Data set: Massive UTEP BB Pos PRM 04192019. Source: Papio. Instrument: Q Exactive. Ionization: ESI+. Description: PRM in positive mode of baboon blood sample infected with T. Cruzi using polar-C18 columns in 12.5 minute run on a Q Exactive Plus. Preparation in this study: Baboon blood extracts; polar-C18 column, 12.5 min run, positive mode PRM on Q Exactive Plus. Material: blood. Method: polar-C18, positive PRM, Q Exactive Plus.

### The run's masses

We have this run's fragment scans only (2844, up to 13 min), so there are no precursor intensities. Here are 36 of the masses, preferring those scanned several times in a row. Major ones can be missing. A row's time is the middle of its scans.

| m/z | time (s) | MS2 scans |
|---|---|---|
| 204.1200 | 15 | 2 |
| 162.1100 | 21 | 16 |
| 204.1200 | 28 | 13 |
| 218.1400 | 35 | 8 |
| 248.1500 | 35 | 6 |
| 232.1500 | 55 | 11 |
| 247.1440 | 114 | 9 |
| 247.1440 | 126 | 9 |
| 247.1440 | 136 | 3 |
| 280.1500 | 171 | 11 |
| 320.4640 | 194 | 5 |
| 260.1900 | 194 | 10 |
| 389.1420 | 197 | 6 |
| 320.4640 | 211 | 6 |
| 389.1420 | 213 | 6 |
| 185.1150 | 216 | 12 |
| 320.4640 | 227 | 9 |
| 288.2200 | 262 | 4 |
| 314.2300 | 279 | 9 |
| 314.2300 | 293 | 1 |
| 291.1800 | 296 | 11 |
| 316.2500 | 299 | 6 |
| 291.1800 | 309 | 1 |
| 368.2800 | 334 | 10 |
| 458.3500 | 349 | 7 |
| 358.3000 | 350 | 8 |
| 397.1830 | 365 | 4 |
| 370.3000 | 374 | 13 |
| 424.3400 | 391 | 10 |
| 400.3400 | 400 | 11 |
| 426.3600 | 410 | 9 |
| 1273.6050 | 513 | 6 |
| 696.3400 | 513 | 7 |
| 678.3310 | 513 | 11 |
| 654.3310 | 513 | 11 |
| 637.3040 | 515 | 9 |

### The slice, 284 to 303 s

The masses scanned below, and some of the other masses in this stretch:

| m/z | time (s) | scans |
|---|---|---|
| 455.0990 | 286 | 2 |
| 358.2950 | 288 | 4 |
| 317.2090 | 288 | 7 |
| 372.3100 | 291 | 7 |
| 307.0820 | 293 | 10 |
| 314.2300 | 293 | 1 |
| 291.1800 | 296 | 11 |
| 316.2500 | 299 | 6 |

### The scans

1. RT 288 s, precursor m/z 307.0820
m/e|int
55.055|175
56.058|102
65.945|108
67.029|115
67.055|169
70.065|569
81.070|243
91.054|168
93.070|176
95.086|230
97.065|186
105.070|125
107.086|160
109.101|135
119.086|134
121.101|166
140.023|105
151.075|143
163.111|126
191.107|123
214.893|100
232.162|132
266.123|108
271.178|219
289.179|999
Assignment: Tentative composition C16H11N4O3+. The call may need more than this one scan.

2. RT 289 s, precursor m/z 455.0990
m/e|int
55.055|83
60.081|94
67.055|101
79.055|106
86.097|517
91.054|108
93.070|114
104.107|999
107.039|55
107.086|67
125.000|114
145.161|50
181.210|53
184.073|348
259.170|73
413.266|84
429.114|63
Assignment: Small ions: 107.086 C8H11+, 104.107 C5H14NO+, 93.070 C7H9+, 91.054 C7H7+, 86.097 C5H12N+, 79.055 C6H7+, 67.055 C5H7+, 60.081 C3H10N+, 55.055 C4H7+. Possible markers: 104.107 (choline). No confident formula. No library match.

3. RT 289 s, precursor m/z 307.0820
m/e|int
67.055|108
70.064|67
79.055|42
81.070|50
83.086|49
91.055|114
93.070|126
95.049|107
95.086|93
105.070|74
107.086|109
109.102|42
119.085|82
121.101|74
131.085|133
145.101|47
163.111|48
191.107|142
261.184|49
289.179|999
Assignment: Small ions: 107.086 C8H11+, 105.070 C8H9+, 95.086 C7H11+, 93.070 C7H9+, 91.055 C7H7+, 67.055 C5H7+. No confident formula. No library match.

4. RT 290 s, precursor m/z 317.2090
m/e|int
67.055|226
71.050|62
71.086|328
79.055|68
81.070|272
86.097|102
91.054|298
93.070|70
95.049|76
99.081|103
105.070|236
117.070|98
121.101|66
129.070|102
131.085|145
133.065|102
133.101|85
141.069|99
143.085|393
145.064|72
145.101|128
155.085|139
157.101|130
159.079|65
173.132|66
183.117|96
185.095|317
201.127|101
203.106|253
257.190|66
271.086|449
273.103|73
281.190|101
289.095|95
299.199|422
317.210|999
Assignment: Losses from the precursor: H2O to 299.199, 2 H2O to 281.190, C2H4O2 to 257.190. Small ions: 93.070 C7H9+, 91.054 C7H7+, 86.097 C5H12N+, 81.070 C6H9+, 79.055 C6H7+, 71.086 C5H11+, 67.055 C5H7+. Possible markers: 91.054 (benzyl or tropylium), 86.097 (leucine or isoleucine immonium). No confident formula. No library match.

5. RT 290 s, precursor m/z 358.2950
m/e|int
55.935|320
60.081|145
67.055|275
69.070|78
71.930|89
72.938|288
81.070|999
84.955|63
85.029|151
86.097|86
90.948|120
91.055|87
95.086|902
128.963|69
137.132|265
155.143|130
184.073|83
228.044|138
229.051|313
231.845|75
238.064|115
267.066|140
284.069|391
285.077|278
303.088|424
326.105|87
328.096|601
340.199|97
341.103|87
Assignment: The ion is C20H40NO4+.

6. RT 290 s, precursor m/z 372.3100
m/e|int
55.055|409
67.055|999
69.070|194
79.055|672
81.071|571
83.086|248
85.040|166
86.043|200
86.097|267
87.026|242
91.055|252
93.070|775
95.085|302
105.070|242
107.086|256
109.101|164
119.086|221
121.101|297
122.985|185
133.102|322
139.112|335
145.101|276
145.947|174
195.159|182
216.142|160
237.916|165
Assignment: Tentative composition C21H42NO4+.
Peaks:
- 55.055 = C4H7+
- 67.055 = C5H7+
- 69.070 = C5H9+
- 79.055 = C6H7+
- 81.071 = C6H9+
- 83.086 = C6H11+
- 91.055 = C7H7+
- 93.070 = C7H9+
- 95.085 = C7H11+
- 105.070 = C8H9+
- 107.086 = C8H11+
- 109.101 = C8H13+
- 119.086 = C9H11+
- 121.101 = C9H13+
- 133.102 = C10H13+
- 139.112 = C9H15O+
- 145.101 = C11H13+

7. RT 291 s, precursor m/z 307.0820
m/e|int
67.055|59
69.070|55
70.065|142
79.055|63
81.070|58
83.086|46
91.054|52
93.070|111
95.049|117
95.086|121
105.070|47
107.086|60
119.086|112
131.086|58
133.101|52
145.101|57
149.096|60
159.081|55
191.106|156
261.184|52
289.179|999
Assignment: Small ions: 145.101 C11H13+, 119.086 C9H11+, 107.086 C8H11+, 95.086 C7H11+, 93.070 C7H9+, 91.054 C7H7+, 81.070 C6H9+, 79.055 C6H7+, 70.065 C4H8N+, 69.070 C5H9+, 67.055 C5H7+. No confident formula. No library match.

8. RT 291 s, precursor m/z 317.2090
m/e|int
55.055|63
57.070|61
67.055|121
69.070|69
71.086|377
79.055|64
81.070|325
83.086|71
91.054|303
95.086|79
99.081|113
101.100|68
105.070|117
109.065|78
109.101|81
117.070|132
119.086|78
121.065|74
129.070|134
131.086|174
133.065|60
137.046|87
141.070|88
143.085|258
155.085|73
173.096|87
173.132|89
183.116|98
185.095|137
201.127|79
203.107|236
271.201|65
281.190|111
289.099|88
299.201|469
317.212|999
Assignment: Tentative composition C20H29O3+.
Peaks:
- 55.055 = C4H7+
- 57.070 = C4H9+
- 67.055 = C5H7+
- 69.070 = C5H9+
- 71.086 = C5H11+
- 79.055 = C6H7+
- 81.070 = C6H9+
- 83.086 = C6H11+
- 91.054 = C7H7+
- 95.086 = C7H11+
- 99.081 = C6H11O+
- 105.070 = C8H9+
- 109.065 = C7H9O+
- 109.101 = C8H13+
- 117.070 = C9H9+
- 119.086 = C9H11+
- 121.065 = C8H9O+
- 129.070 = C10H9+
- 131.086 = C10H11+
- 133.065 = C9H9O+
- 141.070 = C11H9+
- 143.085 = C11H11+
- 155.085 = C12H11+
- 173.096 = C12H13O+
- 173.132 = C13H17+
- 183.116 = C14H15+
- 185.095 = C13H13O+
- 201.127 = C14H17O+
- 203.107 = C13H15O2+
- 281.190 = C20H25O+
- 299.201 = C20H27O2+
- 317.212 = C20H29O3+ (precursor)

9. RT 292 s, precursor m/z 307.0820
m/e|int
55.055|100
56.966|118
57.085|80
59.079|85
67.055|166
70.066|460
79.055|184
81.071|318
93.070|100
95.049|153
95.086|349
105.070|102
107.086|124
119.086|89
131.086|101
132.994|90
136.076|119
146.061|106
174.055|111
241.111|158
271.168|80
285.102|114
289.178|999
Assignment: Small ions: 131.086 C10H11+, 119.086 C9H11+, 107.086 C8H11+, 105.070 C8H9+, 95.086 C7H11+, 93.070 C7H9+, 81.071 C6H9+, 79.055 C6H7+, 70.066 C4H8N+, 67.055 C5H7+, 55.055 C4H7+. Possible markers: 70.066 (proline immonium). No confident formula. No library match.

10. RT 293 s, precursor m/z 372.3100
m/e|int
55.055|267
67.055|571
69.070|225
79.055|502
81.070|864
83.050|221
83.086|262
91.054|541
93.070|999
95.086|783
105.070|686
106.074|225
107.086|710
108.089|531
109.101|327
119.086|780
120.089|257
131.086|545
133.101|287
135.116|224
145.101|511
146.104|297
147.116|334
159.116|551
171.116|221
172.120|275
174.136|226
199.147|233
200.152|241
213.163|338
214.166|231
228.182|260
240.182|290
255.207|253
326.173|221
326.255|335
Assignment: Tentative composition C21H42NO4+.
Peaks:
- 55.055 = C4H7+
- 67.055 = C5H7+
- 69.070 = C5H9+
- 79.055 = C6H7+
- 81.070 = C6H9+
- 83.050 = C5H7O+
- 83.086 = C6H11+
- 91.054 = C7H7+
- 93.070 = C7H9+
- 95.086 = C7H11+
- 105.070 = C8H9+
- 107.086 = C8H11+
- 109.101 = C8H13+
- 119.086 = C9H11+
- 131.086 = C10H11+
- 133.101 = C10H13+
- 135.116 = C10H15+
- 145.101 = C11H13+
- 147.116 = C11H15+
- 159.116 = C12H15+
- 171.116 = C13H15+
- 199.147 = C15H19+

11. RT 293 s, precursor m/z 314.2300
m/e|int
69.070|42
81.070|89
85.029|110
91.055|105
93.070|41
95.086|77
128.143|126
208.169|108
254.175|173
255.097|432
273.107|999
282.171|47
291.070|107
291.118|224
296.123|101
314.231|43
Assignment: Tentative composition C17H32NO4+. This scan alone may not settle the call. Some main peaks are unassigned, so the spectrum may be mixed.

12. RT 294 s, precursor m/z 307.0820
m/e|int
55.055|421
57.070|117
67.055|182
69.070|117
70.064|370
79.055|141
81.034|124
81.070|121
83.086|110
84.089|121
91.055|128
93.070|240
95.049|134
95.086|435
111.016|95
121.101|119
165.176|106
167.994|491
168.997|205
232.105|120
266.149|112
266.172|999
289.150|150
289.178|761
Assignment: Tentative composition C16H11N4O3+. The call may need more than this one scan.

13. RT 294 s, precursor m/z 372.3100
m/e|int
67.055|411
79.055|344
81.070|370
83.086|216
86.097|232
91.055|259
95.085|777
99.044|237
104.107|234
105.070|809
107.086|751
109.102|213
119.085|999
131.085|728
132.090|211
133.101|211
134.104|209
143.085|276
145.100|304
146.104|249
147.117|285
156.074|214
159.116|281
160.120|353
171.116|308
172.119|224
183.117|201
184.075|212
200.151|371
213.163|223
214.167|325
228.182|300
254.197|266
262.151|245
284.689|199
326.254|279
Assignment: Tentative composition C21H42NO4+.
Peaks:
- 67.055 = C5H7+
- 79.055 = C6H7+
- 81.070 = C6H9+
- 83.086 = C6H11+
- 86.097 = C5H12N+
- 91.055 = C7H7+
- 95.085 = C7H11+
- 99.044 = C5H7O2+
- 104.107 = C5H14NO+
- 105.070 = C8H9+
- 107.086 = C8H11+
- 109.102 = C8H13+
- 119.085 = C9H11+
- 131.085 = C10H11+
- 133.101 = C10H13+
- 143.085 = C11H11+
- 145.100 = C11H13+
- 147.117 = C11H15+
- 159.116 = C12H15+
- 171.116 = C13H15+
- 183.117 = C14H15+

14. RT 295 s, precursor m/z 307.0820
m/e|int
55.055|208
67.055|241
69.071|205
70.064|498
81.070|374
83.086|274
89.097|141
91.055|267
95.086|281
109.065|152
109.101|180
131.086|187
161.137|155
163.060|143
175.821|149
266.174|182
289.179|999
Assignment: Tentative composition C16H11N4O3+. The call may need more than this one scan.

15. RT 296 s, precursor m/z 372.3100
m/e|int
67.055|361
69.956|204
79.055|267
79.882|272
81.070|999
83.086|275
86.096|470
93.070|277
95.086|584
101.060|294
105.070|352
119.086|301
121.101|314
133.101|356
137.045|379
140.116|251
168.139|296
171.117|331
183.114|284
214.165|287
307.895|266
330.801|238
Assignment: Tentative composition C21H42NO4+.
Peaks:
- 67.055 = C5H7+
- 79.055 = C6H7+
- 81.070 = C6H9+
- 83.086 = C6H11+
- 86.096 = C5H12N+
- 93.070 = C7H9+
- 95.086 = C7H11+
- 101.060 = C5H9O2+
- 105.070 = C8H9+
- 119.086 = C9H11+
- 121.101 = C9H13+
- 133.101 = C10H13+
- 168.139 = C10H18NO+
- 171.117 = C13H15+

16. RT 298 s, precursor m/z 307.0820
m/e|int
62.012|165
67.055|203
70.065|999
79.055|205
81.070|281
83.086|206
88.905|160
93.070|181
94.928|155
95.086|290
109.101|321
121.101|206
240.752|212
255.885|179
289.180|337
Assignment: Small ions: 121.101 C9H13+, 109.101 C8H13+, 95.086 C7H11+, 93.070 C7H9+, 83.086 C6H11+, 81.070 C6H9+, 79.055 C6H7+, 70.065 C4H8N+, 67.055 C5H7+. Possible markers: 70.065 (proline immonium). No confident formula. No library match.

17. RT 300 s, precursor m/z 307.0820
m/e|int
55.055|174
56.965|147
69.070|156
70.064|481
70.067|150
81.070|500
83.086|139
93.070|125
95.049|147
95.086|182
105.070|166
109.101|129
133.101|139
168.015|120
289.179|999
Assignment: Small ions: 95.086 C7H11+, 93.070 C7H9+, 83.086 C6H11+, 81.070 C6H9+, 69.070 C5H9+, 55.055 C4H7+. No confident formula. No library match.

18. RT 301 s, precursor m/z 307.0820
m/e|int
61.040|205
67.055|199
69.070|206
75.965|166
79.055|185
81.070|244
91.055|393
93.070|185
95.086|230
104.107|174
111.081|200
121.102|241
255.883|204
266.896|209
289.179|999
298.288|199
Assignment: Tentative composition C16H11N4O3+. The call may need more than this one scan.

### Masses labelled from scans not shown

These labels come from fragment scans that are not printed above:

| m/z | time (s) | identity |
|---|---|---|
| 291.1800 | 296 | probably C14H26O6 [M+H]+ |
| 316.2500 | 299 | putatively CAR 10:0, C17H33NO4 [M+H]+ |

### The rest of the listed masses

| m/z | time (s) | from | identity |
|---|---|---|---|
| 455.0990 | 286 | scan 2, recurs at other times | unlabelled (perhaps background, or a peak's tail) |
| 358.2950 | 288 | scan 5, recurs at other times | probably C20H40NO4+ (perhaps background, or a peak's tail) |
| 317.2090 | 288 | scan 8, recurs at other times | tentatively C20H29O3+ (perhaps background, or a peak's tail) |
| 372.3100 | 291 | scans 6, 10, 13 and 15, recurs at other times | tentatively C21H42NO4+ (perhaps background, or a peak's tail) |
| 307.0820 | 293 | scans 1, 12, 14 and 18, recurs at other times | tentatively C16H11N4O3+ (perhaps background, or a peak's tail) |
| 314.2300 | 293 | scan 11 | tentatively C17H32NO4+ (the spectrum may be mixed) |